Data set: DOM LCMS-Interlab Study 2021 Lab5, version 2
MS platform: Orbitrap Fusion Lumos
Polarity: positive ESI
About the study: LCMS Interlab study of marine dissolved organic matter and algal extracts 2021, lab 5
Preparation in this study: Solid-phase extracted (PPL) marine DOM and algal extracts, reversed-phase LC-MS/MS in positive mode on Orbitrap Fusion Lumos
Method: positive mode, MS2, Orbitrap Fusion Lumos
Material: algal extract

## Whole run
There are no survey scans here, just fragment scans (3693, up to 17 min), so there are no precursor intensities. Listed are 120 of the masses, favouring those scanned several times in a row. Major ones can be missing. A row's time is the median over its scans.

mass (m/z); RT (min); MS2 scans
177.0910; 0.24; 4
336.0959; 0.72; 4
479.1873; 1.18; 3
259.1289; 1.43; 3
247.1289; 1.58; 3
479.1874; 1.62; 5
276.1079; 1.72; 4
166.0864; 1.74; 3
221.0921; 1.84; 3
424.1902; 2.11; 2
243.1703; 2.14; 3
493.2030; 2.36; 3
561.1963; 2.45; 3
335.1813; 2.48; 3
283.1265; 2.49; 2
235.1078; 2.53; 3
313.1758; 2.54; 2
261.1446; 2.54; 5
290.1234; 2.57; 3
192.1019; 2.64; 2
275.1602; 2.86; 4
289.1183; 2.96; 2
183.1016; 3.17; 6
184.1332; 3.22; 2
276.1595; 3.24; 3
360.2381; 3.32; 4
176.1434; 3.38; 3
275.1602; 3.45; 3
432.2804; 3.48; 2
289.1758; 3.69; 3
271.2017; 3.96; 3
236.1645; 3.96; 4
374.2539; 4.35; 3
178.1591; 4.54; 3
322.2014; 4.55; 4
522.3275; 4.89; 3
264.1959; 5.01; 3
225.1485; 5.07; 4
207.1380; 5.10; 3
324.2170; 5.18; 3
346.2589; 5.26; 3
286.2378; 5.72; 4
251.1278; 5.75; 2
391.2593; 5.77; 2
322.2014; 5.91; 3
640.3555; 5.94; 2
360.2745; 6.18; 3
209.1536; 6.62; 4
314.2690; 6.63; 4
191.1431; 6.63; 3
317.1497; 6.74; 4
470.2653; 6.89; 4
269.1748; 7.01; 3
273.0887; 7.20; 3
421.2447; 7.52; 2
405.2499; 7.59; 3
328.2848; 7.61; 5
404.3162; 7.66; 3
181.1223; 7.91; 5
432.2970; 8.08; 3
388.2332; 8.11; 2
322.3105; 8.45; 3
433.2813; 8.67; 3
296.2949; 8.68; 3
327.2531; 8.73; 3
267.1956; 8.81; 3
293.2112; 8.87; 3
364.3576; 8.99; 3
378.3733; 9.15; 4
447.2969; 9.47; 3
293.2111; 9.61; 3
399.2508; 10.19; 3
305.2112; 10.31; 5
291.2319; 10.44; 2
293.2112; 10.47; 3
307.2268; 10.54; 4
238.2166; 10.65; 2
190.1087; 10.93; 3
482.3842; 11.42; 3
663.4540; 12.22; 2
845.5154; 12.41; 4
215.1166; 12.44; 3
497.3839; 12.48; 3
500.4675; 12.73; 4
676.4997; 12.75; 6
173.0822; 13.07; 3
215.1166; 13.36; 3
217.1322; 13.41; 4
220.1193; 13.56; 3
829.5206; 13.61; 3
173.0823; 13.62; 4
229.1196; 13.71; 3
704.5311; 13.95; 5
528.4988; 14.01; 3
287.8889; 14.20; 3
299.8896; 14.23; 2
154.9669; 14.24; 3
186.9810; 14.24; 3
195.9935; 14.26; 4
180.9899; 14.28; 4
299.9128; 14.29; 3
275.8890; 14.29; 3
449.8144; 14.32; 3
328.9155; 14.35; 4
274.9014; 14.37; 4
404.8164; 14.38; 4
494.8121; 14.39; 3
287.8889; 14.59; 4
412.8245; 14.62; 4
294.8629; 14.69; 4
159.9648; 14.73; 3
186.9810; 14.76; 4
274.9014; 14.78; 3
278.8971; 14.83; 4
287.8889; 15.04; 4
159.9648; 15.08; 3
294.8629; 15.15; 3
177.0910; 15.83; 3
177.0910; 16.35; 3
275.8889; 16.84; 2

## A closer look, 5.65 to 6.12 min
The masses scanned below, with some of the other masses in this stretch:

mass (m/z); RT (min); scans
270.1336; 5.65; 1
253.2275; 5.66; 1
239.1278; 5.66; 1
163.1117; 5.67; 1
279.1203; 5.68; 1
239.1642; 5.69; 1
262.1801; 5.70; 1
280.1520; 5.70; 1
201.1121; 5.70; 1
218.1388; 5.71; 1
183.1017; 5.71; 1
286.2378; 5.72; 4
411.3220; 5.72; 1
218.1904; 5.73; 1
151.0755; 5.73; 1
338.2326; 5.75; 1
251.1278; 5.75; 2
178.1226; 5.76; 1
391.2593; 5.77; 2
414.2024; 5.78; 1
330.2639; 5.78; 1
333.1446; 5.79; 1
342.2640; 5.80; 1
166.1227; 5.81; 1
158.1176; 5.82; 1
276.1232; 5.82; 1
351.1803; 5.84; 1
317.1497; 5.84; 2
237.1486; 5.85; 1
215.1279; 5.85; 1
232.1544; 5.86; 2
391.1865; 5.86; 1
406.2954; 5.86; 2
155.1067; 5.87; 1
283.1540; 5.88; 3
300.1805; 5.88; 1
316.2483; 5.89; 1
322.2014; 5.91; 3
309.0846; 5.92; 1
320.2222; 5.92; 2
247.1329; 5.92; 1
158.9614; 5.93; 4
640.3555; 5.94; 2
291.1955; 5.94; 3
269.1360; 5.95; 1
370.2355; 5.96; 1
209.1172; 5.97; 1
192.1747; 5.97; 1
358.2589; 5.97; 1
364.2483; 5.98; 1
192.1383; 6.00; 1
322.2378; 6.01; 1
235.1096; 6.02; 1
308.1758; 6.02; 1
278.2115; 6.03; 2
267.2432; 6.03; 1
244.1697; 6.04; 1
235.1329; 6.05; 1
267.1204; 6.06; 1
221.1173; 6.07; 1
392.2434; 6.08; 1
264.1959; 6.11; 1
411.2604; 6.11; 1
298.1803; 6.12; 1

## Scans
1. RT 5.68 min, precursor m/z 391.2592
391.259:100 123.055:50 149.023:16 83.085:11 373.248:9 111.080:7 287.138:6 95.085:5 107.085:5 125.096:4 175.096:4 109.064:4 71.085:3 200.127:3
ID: C22H35N2O4+; most likely C22H34N2O4 as [M+H]+. No structure assigned.
Peak formulas, by exact mass:
  71.085 = C5H11+
  83.085 = C6H11+
  95.085 = C7H11+
  107.085 = C8H11+
  109.064 = C7H9O+
  111.080 = C7H11O+
  123.055 = C6H7N2O+
  125.096 = C8H13O+
  149.023 = C8H5O3+
  175.096 = C8H15O4+
  200.127 = C10H18NO3+ (loss of C12H17NO)
  373.248 = C22H33N2O3+ (loss of H2O)
  391.259 = C22H35N2O4+ precursor

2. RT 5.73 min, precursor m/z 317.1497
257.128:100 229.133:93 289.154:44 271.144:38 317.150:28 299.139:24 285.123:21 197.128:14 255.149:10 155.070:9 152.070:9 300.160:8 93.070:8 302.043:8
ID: C17H21N2O4+; most likely C17H20N2O4 as [M+H]+. No structure assigned. Class: Tetrapyrroles and derivatives.
Peak formulas, by exact mass:
  93.070 = C7H9+
  152.070 = C8H10NO2+ (loss of C9H11NO2)
  155.070 = C8H11O3+ (loss of C9H10N2O)
  197.128 = C10H17N2O2+ (loss of C7H4O2)
  229.133 = C14H17N2O+ (loss of C3H4O3)
  255.149 = C16H19N2O+ (loss of CH2O3)
  257.128 = C15H17N2O2+ (loss of C2H4O2)
  271.144 = C16H19N2O2+ (loss of CH2O2)
  285.123 = C16H17N2O3+ (loss of CH4O)
  289.154 = C16H21N2O3+ (loss of CO)
  299.139 = C17H19N2O3+ (loss of H2O)
  317.150 = C17H21N2O4+ precursor
Chance of each structure for C17H20N2O4 [M+H]+:
  CCC1=C(C)C(=O)NC1=Cc1[nH]c(C=O)c(CCC(=O)O)c1C (in silico) (11%)
  CCC1=C(C)C(=Cc2[nH]c(C=O)c(CCC(=O)O)c2C)NC1=O (in silico) (5%)
  none of these (84%)

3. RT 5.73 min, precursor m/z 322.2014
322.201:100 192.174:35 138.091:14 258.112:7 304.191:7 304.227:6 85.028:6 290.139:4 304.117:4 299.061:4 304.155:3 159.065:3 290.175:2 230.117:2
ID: Ion formula C18H28NO4+; adduct and structure open.
Peak formulas, by exact mass:
  85.028 = C4H5O2+
  138.091 = C8H12NO+ (loss of C10H16O3)
  159.065 = C7H11O4+ (loss of C11H17N)
  192.174 = C13H22N+ (loss of C5H6O4)
  290.175 = C17H24NO3+ (loss of CH4O)
  304.191 = C18H26NO3+ (loss of H2O)
  322.201 = C18H28NO4+ precursor

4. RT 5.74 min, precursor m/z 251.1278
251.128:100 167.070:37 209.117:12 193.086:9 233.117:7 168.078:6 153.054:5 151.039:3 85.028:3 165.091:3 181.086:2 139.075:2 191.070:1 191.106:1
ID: C14H19O4+; most likely C14H18O4 as [M+H]+. No structure assigned.
Peak formulas, by exact mass:
  85.028 = C4H5O2+ (loss of C10H14O2)
  139.075 = C8H11O2+ (loss of C6H8O2)
  151.039 = C8H7O3+ (loss of C6H12O)
  153.054 = C8H9O3+ (loss of C6H10O)
  165.091 = C10H13O2+ (loss of C4H6O2)
  167.070 = C9H11O3+ (loss of C5H8O)
  168.078 = C9H12O3+•
  181.086 = C10H13O3+ (loss of C4H6O)
  193.086 = C11H13O3+ (loss of C3H6O)
  209.117 = C12H17O3+ (loss of C2H2O)
  233.117 = C14H17O3+ (loss of H2O)
  251.128 = C14H19O4+ precursor

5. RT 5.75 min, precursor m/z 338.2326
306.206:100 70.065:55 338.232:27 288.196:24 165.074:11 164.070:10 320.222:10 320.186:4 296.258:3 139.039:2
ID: C19H32NO4+; most likely C19H31NO4 as [M+H]+. No structure assigned.
Peak formulas, by exact mass:
  70.065 = C4H8N+
  164.070 = C9H10NO2+ (loss of C10H22O2)
  288.196 = C18H26NO2+
  306.206 = C18H28NO3+ (loss of CH4O)
  320.222 = C19H30NO3+ (loss of H2O)
  338.232 = C19H32NO4+ precursor
Chance of each structure for C19H31NO4 [M+H]+:
  CCCCCC(O)C=Cc1ocnc1CCCCCCC(=O)OC (51%)
  none of these (49%)

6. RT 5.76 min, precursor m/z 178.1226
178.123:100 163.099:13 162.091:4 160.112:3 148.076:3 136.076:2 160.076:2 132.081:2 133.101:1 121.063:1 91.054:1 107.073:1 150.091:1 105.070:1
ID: Ion formula C11H16NO+; adduct and structure open.
Peak formulas, by exact mass:
  91.054 = C7H7+ (loss of C4H9NO)
  105.070 = C8H9+ (loss of C3H7NO)
  132.081 = C9H10N+ (loss of C2H6O)
  133.101 = C10H13+ (loss of CH3NO)
  136.076 = C8H10NO+ (loss of C3H6)
  148.076 = C9H10NO+ (loss of C2H6)
  150.091 = C9H12NO+ (loss of C2H4)
  160.112 = C11H14N+ (loss of H2O)
  162.091 = C10H12NO+ (loss of CH4)
  163.099 = C10H13NO+•
  178.123 = C11H16NO+ precursor

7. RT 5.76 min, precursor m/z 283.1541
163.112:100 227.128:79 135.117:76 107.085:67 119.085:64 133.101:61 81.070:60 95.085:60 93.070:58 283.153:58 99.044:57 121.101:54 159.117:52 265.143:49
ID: Ion formula C15H23O5+; adduct and structure open.
Peak formulas, by exact mass:
  81.070 = C6H9+
  93.070 = C7H9+ (loss of C8H14O5)
  95.085 = C7H11+ (loss of C8H12O5)
  99.044 = C5H7O2+ (loss of C10H16O3)
  107.085 = C8H11+ (loss of C7H12O5)
  119.085 = C9H11+ (loss of C6H12O5)
  121.101 = C9H13+ (loss of C6H10O5)
  133.101 = C10H13+ (loss of C5H10O5)
  135.117 = C10H15+ (loss of C5H8O5)
  159.117 = C12H15+ (loss of C3H8O5)
  163.112 = C11H15O+ (loss of C4H8O4)
  227.128 = C12H19O4+ (loss of C3H4O)
  265.143 = C15H21O4+ (loss of H2O)
  283.153 = C15H23O5+ precursor

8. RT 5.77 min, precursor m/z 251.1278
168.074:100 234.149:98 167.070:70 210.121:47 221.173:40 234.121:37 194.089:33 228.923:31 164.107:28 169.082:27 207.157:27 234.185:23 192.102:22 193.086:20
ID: C14H19O4+; most likely C14H18O4 as [M+H]+. No structure assigned. Much of the strong signal is not assigned to this ion.

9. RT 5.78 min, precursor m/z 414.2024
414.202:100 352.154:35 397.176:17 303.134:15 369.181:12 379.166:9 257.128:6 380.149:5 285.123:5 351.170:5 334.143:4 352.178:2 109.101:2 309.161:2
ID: Ion formula C22H28N3O5+; adduct and structure open.
Peak formulas, by exact mass:
  109.101 = C8H13+
  257.128 = C15H17N2O2+ (loss of C7H11NO3)
  285.123 = C16H17N2O3+ (loss of C6H11NO2)
  303.134 = C16H19N2O4+ (loss of C6H9NO)
  334.143 = C21H20NO3+
  351.170 = C21H23N2O3+ (loss of CH5NO2)
  352.154 = C21H22NO4+ (loss of CH6N2O)
  369.181 = C21H25N2O4+ (loss of CH3NO)
  414.202 = C22H28N3O5+ precursor

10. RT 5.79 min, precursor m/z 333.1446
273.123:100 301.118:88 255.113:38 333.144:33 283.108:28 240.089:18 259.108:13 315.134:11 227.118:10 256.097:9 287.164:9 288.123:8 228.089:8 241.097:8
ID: C17H21N2O5+; most likely C17H20N2O5 as [M+H]+. No structure assigned.
Peak formulas, by exact mass:
  227.118 = C14H15N2O+ (loss of C3H6O4)
  240.089 = C14H12N2O2+•
  241.097 = C14H13N2O2+ (loss of C3H8O3)
  255.113 = C15H15N2O2+ (loss of C2H6O3)
  256.097 = C15H14NO3+ (loss of C2H7NO2)
  259.108 = C14H15N2O3+ (loss of C3H6O2)
  273.123 = C15H17N2O3+ (loss of C2H4O2)
  283.108 = C16H15N2O3+
  288.123 = C16H18NO4+ (loss of CH3NO)
  301.118 = C16H17N2O4+ (loss of CH4O)
  315.134 = C17H19N2O4+ (loss of H2O)
  333.144 = C17H21N2O5+ precursor

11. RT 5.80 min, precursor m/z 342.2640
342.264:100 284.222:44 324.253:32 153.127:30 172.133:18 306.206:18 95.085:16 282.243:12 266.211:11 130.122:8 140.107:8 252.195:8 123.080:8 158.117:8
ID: Ion formula C19H36NO4+; adduct and structure open.
Peak formulas, by exact mass:
  95.085 = C7H11+
  123.080 = C8H11O+
  130.122 = C7H16NO+
  140.107 = C8H14NO+
  153.127 = C10H17O+ (loss of C9H19NO3)
  158.117 = C8H16NO2+ (loss of C11H20O2)
  172.133 = C9H18NO2+ (loss of C10H18O2)
  252.195 = C15H26NO2+ (loss of C4H10O2)
  266.211 = C16H28NO2+ (loss of C3H8O2)
  282.243 = C17H32NO2+ (loss of C2H4O2)
  284.222 = C16H30NO3+ (loss of C3H6O)
  324.253 = C19H34NO3+ (loss of H2O)
  342.264 = C19H36NO4+ precursor

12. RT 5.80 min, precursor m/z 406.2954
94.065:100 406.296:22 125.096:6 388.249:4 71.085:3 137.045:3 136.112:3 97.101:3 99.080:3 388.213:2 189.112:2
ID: Ion formula probably C24H40NO4+.
Peak formulas, by exact mass:
  94.065 = C6H8N+
  125.096 = C8H13O+
  406.296 = C24H40NO4+ precursor

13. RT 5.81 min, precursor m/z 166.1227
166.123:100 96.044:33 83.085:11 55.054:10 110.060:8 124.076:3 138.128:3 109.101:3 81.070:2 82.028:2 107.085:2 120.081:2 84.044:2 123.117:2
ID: Ion formula C10H16NO+; adduct and structure open.
Peak formulas, by exact mass:
  55.054 = C4H7+ (loss of C6H9NO)
  81.070 = C6H9+ (loss of C4H7NO)
  82.028 = C4H4NO+ (loss of C6H12)
  83.085 = C6H11+ (loss of C4H5NO)
  84.044 = C4H6NO+ (loss of C6H10)
  96.044 = C5H6NO+ (loss of C5H10)
  107.085 = C8H11+ (loss of C2H5NO)
  109.101 = C8H13+ (loss of C2H3NO)
  110.060 = C6H8NO+ (loss of C4H8)
  120.081 = C8H10N+ (loss of C2H6O)
  123.117 = C9H15+ (loss of HNCO)
  124.076 = C7H10NO+ (loss of C3H6)
  138.128 = C9H16N+ (loss of CO)
  166.123 = C10H16NO+ precursor

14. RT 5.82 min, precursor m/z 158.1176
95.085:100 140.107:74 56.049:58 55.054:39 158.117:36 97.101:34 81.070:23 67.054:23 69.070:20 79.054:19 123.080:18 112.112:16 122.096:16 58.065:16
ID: Ion formula C8H16NO2+; adduct and structure open.
Peak formulas, by exact mass:
  55.054 = C4H7+ (loss of C4H9NO2)
  56.049 = C3H6N+ (loss of C5H10O2)
  58.065 = C3H8N+ (loss of C5H8O2)
  67.054 = C5H7+ (loss of C3H9NO2)
  69.070 = C5H9+ (loss of C3H7NO2)
  79.054 = C6H7+
  81.070 = C6H9+ (loss of C2H7NO2)
  95.085 = C7H11+ (loss of CH5NO2)
  97.101 = C7H13+ (loss of CH3NO2)
  112.112 = C7H14N+ (loss of CH2O2)
  122.096 = C8H12N+ (loss of 2 H2O)
  123.080 = C8H11O+ (loss of H2O + NH3)
  140.107 = C8H14NO+ (loss of H2O)
  158.117 = C8H16NO2+ precursor

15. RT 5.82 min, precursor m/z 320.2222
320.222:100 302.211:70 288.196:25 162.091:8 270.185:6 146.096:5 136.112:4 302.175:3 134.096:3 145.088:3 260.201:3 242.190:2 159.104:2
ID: C19H30NO3+; most likely C19H29NO3 as [M+H]+. No structure assigned.
Peak formulas, by exact mass:
  134.096 = C9H12N+ (loss of C10H18O3)
  136.112 = C9H14N+ (loss of C10H16O3)
  146.096 = C10H12N+ (loss of C9H18O3)
  162.091 = C10H12NO+ (loss of C9H18O2)
  270.185 = C18H24NO+
  288.196 = C18H26NO2+ (loss of CH4O)
  302.211 = C19H28NO2+ (loss of H2O)
  320.222 = C19H30NO3+ precursor

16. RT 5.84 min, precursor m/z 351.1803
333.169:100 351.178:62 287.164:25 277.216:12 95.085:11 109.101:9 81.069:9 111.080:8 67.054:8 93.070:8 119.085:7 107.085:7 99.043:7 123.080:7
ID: C19H27O6+; most likely C19H26O6 as [M+H]+. No structure assigned.
Peak formulas, by exact mass:
  67.054 = C5H7+
  81.069 = C6H9+
  93.070 = C7H9+
  95.085 = C7H11+
  99.043 = C5H7O2+
  107.085 = C8H11+
  109.101 = C8H13+
  111.080 = C7H11O+
  119.085 = C9H11+
  123.080 = C8H11O+
  287.164 = C18H23O3+ (loss of CH2O2 + H2O)
  333.169 = C19H25O5+ (loss of H2O)
  351.178 = C19H27O6+ precursor
Chance of each structure for C19H26O6 [M+H]+:
  eurycomalide A, CC1CC(O)C(O)C2(C)C1=CC(=O)C1(C)C3C(=O)OC(C3C)C(O)C21 (11%)
  none of these (89%)

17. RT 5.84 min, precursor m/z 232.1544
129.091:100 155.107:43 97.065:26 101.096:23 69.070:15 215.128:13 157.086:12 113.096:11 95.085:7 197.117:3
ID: Ion formula C11H22NO4+; adduct and structure open.
Peak formulas, by exact mass:
  69.070 = C5H9+ (loss of C6H13NO4)
  95.085 = C7H11+ (loss of C4H11NO4)
  97.065 = C6H9O+ (loss of C5H13NO3)
  101.096 = C6H13O+ (loss of C5H9NO3)
  113.096 = C7H13O+ (loss of C4H9NO3)
  129.091 = C7H13O2+ (loss of C4H9NO2)
  155.107 = C9H15O2+ (loss of C2H7NO2)
  157.086 = C8H13O3+ (loss of C3H9NO)
  215.128 = C11H19O4+ (loss of NH3)

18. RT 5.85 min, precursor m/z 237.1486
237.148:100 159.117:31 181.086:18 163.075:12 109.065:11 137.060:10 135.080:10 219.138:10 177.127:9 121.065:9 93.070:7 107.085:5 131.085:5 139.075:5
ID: C14H21O3+; most likely C14H20O3 as [M+H]+. No structure assigned.
Peak formulas, by exact mass:
  93.070 = C7H9+ (loss of C7H12O3)
  107.085 = C8H11+ (loss of C6H10O3)
  109.065 = C7H9O+ (loss of C7H12O2)
  121.065 = C8H9O+ (loss of C6H12O2)
  131.085 = C10H11+ (loss of C4H10O3)
  135.080 = C9H11O+ (loss of C5H10O2)
  137.060 = C8H9O2+ (loss of C6H12O)
  139.075 = C8H11O2+ (loss of C6H10O)
  159.117 = C12H15+ (loss of C2H6O3)
  163.075 = C10H11O2+ (loss of C4H10O)
  177.127 = C12H17O+ (loss of C2H4O2)
  181.086 = C10H13O3+ (loss of C4H8)
  219.138 = C14H19O2+ (loss of H2O)
  237.148 = C14H21O3+ precursor

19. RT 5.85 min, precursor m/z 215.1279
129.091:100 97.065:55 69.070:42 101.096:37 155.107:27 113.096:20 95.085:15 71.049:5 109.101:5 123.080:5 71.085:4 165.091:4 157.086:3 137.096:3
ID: Ion formula C11H19O4+; adduct and structure open.
Peak formulas, by exact mass:
  69.070 = C5H9+ (loss of C6H10O4)
  71.049 = C4H7O+ (loss of C7H12O3)
  71.085 = C5H11+ (loss of C6H8O4)
  95.085 = C7H11+ (loss of C4H8O4)
  97.065 = C6H9O+ (loss of C5H10O3)
  101.096 = C6H13O+ (loss of C5H6O3)
  109.101 = C8H13+ (loss of C3H6O4)
  113.096 = C7H13O+ (loss of C4H6O3)
  123.080 = C8H11O+ (loss of C3H8O3)
  129.091 = C7H13O2+ (loss of C4H6O2)
  155.107 = C9H15O2+ (loss of C2H4O2)

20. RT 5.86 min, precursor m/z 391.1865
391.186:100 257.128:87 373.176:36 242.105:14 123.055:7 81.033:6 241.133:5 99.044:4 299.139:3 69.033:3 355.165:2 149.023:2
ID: C20H27N2O6+; most likely C20H26N2O6 as [M+H]+. No structure assigned.
Peak formulas, by exact mass:
  81.033 = C5H5O+
  99.044 = C5H7O2+
  123.055 = C6H7N2O+
  241.133 = C15H17N2O+ (loss of C5H10O5)
  242.105 = C14H14N2O2+•
  257.128 = C15H17N2O2+ (loss of C5H10O4)
  373.176 = C20H25N2O5+ (loss of H2O)
  391.186 = C20H27N2O6+ precursor

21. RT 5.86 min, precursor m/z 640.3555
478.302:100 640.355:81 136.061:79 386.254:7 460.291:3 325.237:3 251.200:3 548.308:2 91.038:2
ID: Ion formula probably C30H50N5O10+.
Peak formulas, by exact mass:
  478.302 = C24H40N5O5+ (loss of C6H10O5)
  640.355 = C30H50N5O10+ precursor

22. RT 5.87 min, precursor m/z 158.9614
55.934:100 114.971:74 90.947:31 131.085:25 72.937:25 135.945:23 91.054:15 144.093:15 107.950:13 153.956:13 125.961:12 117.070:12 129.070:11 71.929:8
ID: Reads as salt cluster ion.

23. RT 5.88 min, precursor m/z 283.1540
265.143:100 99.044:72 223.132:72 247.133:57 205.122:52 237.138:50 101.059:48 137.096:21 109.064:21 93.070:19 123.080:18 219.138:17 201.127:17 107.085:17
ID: Ion formula C15H23O5+; adduct and structure open.
Peak formulas, by exact mass:
  93.070 = C7H9+ (loss of C8H14O5)
  99.044 = C5H7O2+ (loss of C10H16O3)
  101.059 = C5H9O2+ (loss of C10H14O3)
  107.085 = C8H11+ (loss of C7H12O5)
  109.064 = C7H9O+ (loss of C8H14O4)
  123.080 = C8H11O+ (loss of C7H12O4)
  137.096 = C9H13O+ (loss of C6H10O4)
  201.127 = C14H17O+
  205.122 = C13H17O2+ (loss of C2H6O3)
  219.138 = C14H19O2+ (loss of CH2O2 + H2O)
  223.132 = C13H19O3+ (loss of C2H4O2)
  247.133 = C15H19O3+ (loss of 2 H2O)
  265.143 = C15H21O4+ (loss of H2O)

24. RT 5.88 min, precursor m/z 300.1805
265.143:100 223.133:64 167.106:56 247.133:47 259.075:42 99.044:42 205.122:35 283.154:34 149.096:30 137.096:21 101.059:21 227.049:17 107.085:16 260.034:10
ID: Ion formula C15H26NO5+; adduct and structure open.
Peak formulas, by exact mass:
  99.044 = C5H7O2+
  101.059 = C5H9O2+ (loss of C10H17NO3)
  107.085 = C8H11+ (loss of C7H15NO5)
  137.096 = C9H13O+ (loss of C6H13NO4)
  149.096 = C10H13O+ (loss of C5H13NO4)
  167.106 = C10H15O2+ (loss of C5H11NO3)
  205.122 = C13H17O2+
  223.133 = C13H19O3+ (loss of C2H7NO2)
  247.133 = C15H19O3+ (loss of 2 H2O + NH3)
  265.143 = C15H21O4+ (loss of H2O + NH3)
  283.154 = C15H23O5+ (loss of NH3)

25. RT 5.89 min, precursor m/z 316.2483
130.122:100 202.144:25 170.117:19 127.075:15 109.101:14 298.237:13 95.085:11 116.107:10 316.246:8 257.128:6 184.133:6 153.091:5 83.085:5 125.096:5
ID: Ion formula C17H34NO4+; adduct and structure open.
Peak formulas, by exact mass:
  83.085 = C6H11+
  95.085 = C7H11+
  109.101 = C8H13+
  125.096 = C8H13O+ (loss of C9H21NO3)
  127.075 = C7H11O2+ (loss of C10H23NO2)
  153.091 = C9H13O2+
  170.117 = C9H16NO2+ (loss of C8H18O2)
  184.133 = C10H18NO2+ (loss of C7H16O2)
  202.144 = C10H20NO3+ (loss of C7H14O)
  298.237 = C17H32NO3+ (loss of H2O)
  316.246 = C17H34NO4+ precursor

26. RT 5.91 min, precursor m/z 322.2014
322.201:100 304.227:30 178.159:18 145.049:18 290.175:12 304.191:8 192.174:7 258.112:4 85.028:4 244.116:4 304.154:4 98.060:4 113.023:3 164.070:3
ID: C18H28NO4+; most likely C18H27NO4 as [M+H]+. No structure assigned. A better scan would help confirm this.
Peak formulas, by exact mass:
  85.028 = C4H5O2+
  98.060 = C5H8NO+
  113.023 = C5H5O3+
  145.049 = C6H9O4+ (loss of C12H19N)
  164.070 = C9H10NO2+ (loss of C9H18O2)
  178.159 = C12H20N+ (loss of C6H8O4)
  192.174 = C13H22N+ (loss of C5H6O4)
  290.175 = C17H24NO3+ (loss of CH4O)
  304.191 = C18H26NO3+ (loss of H2O)
  322.201 = C18H28NO4+ precursor

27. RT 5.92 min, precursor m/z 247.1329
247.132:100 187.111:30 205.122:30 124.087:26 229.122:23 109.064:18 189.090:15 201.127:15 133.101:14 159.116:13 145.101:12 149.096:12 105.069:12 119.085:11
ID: Ion formula C15H19O3+; adduct and structure open.
Peak formulas, by exact mass:
  105.069 = C8H9+ (loss of C7H10O3)
  109.064 = C7H9O+ (loss of C8H10O2)
  119.085 = C9H11+ (loss of C6H8O3)
  133.101 = C10H13+ (loss of C5H6O3)
  145.101 = C11H13+ (loss of C4H6O3)
  149.096 = C10H13O+ (loss of C5H6O2)
  159.116 = C12H15+ (loss of C3H4O3)
  187.111 = C13H15O+ (loss of C2H4O2)
  189.090 = C12H13O2+ (loss of C3H6O)
  201.127 = C14H17O+ (loss of CH2O2)
  205.122 = C13H17O2+ (loss of C2H2O)
  229.122 = C15H17O2+ (loss of H2O)
  247.132 = C15H19O3+ precursor

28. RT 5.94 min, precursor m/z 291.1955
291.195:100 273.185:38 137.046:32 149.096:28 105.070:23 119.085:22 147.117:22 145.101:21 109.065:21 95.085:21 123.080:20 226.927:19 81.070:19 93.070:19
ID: Ion formula C18H27O3+; adduct and structure open.
Peak formulas, by exact mass:
  81.070 = C6H9+
  93.070 = C7H9+ (loss of C11H18O3)
  95.085 = C7H11+ (loss of C11H16O3)
  105.070 = C8H9+ (loss of C10H18O3)
  109.065 = C7H9O+ (loss of C11H18O2)
  119.085 = C9H11+ (loss of C9H16O3)
  123.080 = C8H11O+ (loss of C10H16O2)
  145.101 = C11H13+ (loss of C7H14O3)
  147.117 = C11H15+ (loss of C7H12O3)
  149.096 = C10H13O+ (loss of C8H14O2)
  273.185 = C18H25O2+ (loss of H2O)
  291.195 = C18H27O3+ precursor

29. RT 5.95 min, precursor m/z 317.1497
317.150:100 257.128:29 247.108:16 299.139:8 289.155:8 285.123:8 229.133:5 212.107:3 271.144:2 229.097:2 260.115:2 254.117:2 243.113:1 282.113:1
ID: C17H21N2O4+; most likely C17H20N2O4 as [M+H]+. No structure assigned.
Peak formulas, by exact mass:
  212.107 = C14H14NO+ (loss of C3H7NO3)
  229.097 = C13H13N2O2+ (loss of C4H8O2)
  229.133 = C14H17N2O+ (loss of C3H4O3)
  243.113 = C14H15N2O2+ (loss of C3H6O2)
  247.108 = C13H15N2O3+ (loss of C4H6O)
  254.117 = C16H16NO2+ (loss of CH5NO2)
  257.128 = C15H17N2O2+ (loss of C2H4O2)
  271.144 = C16H19N2O2+ (loss of CH2O2)
  282.113 = C17H16NO3+ (loss of H2O + NH3)
  285.123 = C16H17N2O3+ (loss of CH4O)
  289.155 = C16H21N2O3+ (loss of CO)
  299.139 = C17H19N2O3+ (loss of H2O)
  317.150 = C17H21N2O4+ precursor

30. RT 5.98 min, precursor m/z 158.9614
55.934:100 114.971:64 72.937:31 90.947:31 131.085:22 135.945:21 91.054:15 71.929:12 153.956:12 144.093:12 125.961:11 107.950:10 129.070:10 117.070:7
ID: Reads as salt cluster ion.

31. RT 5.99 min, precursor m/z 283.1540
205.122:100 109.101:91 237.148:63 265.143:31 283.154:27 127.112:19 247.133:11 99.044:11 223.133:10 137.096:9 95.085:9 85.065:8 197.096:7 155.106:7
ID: Ion formula C15H23O5+; adduct and structure open.
Peak formulas, by exact mass:
  85.065 = C5H9O+ (loss of C10H14O4)
  95.085 = C7H11+ (loss of C8H12O5)
  99.044 = C5H7O2+ (loss of C10H16O3)
  109.101 = C8H13+ (loss of C7H10O5)
  127.112 = C8H15O+ (loss of C7H8O4)
  137.096 = C9H13O+ (loss of C6H10O4)
  155.106 = C9H15O2+ (loss of C6H8O3)
  197.096 = C14H13O+
  205.122 = C13H17O2+ (loss of C2H6O3)
  223.133 = C13H19O3+ (loss of C2H4O2)
  237.148 = C14H21O3+ (loss of CH2O2)
  247.133 = C15H19O3+ (loss of 2 H2O)
  265.143 = C15H21O4+ (loss of H2O)
  283.154 = C15H23O5+ precursor

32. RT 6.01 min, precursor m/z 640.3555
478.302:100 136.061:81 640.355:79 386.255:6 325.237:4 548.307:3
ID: Ion formula probably C30H50N5O10+.
Peak formulas, by exact mass:
  136.061 = C5H6N5+
  386.255 = C21H32N5O2+
  478.302 = C24H40N5O5+ (loss of C6H10O5)
  640.355 = C30H50N5O10+ precursor

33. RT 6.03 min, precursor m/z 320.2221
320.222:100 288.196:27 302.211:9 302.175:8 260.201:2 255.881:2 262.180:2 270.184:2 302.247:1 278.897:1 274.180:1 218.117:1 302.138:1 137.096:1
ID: C19H30NO3+; most likely C19H29NO3 as [M+H]+. No structure assigned.
Peak formulas, by exact mass:
  260.201 = C17H26NO+ (loss of C2H4O2)
  262.180 = C16H24NO2+ (loss of C3H6O)
  270.184 = C18H24NO+
  274.180 = C17H24NO2+ (loss of C2H6O)
  288.196 = C18H26NO2+ (loss of CH4O)
  302.211 = C19H28NO2+ (loss of H2O)
  320.222 = C19H30NO3+ precursor

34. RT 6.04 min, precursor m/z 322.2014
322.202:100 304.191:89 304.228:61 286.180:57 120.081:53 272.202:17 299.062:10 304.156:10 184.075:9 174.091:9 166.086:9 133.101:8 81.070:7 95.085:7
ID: C18H28NO4+; most likely C18H27NO4 as [M+H]+. No structure assigned.
Peak formulas, by exact mass:
  81.070 = C6H9+
  95.085 = C7H11+
  120.081 = C8H10N+
  133.101 = C10H13+ (loss of C8H15NO4)
  166.086 = C9H12NO2+ (loss of C9H16O2)
  174.091 = C11H12NO+ (loss of C7H16O3)
  286.180 = C18H24NO2+ (loss of 2 H2O)
  304.191 = C18H26NO3+ (loss of H2O)
  322.202 = C18H28NO4+ precursor

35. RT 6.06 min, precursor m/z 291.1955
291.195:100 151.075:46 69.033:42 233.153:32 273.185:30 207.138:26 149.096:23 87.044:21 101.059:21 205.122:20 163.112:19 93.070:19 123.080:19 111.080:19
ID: Ion formula C18H27O3+; adduct and structure open.
Peak formulas, by exact mass:
  69.033 = C4H5O+
  87.044 = C4H7O2+
  93.070 = C7H9+ (loss of C11H18O3)
  101.059 = C5H9O2+ (loss of C13H18O)
  111.080 = C7H11O+ (loss of C11H16O2)
  123.080 = C8H11O+ (loss of C10H16O2)
  149.096 = C10H13O+ (loss of C8H14O2)
  151.075 = C9H11O2+ (loss of C9H16O)
  163.112 = C11H15O+ (loss of C7H12O2)
  205.122 = C13H17O2+ (loss of C5H10O)
  207.138 = C13H19O2+ (loss of C5H8O)
  233.153 = C15H21O2+ (loss of C3H6O)
  273.185 = C18H25O2+ (loss of H2O)
  291.195 = C18H27O3+ precursor

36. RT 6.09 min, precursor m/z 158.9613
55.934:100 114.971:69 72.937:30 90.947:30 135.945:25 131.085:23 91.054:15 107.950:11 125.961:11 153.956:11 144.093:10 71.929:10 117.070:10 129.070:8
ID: Reads as salt cluster ion.

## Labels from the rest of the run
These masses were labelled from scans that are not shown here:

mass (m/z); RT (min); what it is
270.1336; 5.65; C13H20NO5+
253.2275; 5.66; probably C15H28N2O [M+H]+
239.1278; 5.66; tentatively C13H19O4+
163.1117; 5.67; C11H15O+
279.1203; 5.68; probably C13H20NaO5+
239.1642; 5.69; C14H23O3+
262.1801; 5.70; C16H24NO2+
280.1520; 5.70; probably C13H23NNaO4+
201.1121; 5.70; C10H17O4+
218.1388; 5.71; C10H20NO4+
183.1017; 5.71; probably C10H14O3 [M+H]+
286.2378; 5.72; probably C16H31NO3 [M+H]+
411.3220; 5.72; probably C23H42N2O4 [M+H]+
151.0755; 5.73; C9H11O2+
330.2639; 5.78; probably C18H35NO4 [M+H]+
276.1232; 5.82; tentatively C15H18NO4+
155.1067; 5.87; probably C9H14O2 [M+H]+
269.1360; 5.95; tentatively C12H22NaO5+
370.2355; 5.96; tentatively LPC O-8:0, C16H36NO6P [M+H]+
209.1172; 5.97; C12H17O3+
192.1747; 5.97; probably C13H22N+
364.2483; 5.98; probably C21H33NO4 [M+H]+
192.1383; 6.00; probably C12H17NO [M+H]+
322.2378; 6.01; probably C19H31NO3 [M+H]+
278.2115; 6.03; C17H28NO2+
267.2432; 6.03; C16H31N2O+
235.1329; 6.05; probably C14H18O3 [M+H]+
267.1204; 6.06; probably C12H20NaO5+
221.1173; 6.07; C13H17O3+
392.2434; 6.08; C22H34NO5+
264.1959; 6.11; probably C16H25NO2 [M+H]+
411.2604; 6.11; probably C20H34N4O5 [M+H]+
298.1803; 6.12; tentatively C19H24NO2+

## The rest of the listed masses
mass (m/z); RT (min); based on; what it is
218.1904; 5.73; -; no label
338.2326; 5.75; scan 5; probably C19H31NO4 [M+H]+
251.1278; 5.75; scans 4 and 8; probably C14H18O4 [M+H]+
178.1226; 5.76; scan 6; C11H16NO+
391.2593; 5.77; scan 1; probably C22H34N2O4 [M+H]+
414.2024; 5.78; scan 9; C22H28N3O5+
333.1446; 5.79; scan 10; probably C17H20N2O5 [M+H]+
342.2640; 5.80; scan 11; C19H36NO4+
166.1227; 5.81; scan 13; C10H16NO+
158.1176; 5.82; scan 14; C8H16NO2+
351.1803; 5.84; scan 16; probably C19H26O6 [M+H]+
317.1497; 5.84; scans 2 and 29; probably C17H20N2O4 [M+H]+
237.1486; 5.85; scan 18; probably C14H20O3 [M+H]+
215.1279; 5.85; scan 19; C11H19O4+
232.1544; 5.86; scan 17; C11H22NO4+
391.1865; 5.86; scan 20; probably C20H26N2O6 [M+H]+
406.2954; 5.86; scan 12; tentatively C24H40NO4+
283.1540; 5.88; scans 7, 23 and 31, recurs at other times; C15H23O5+ (perhaps background, or a peak's tail)
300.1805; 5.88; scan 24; C15H26NO5+
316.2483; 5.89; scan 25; C17H34NO4+
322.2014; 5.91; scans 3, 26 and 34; probably C18H27NO4 [M+H]+
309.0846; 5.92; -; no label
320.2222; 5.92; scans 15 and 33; probably C19H29NO3 [M+H]+
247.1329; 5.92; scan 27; C15H19O3+
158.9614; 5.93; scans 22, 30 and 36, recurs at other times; probably a salt cluster ion (perhaps background, or a peak's tail)
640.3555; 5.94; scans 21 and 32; tentatively C30H50N5O10+
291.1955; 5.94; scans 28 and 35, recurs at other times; C18H27O3+ (perhaps background, or a peak's tail)
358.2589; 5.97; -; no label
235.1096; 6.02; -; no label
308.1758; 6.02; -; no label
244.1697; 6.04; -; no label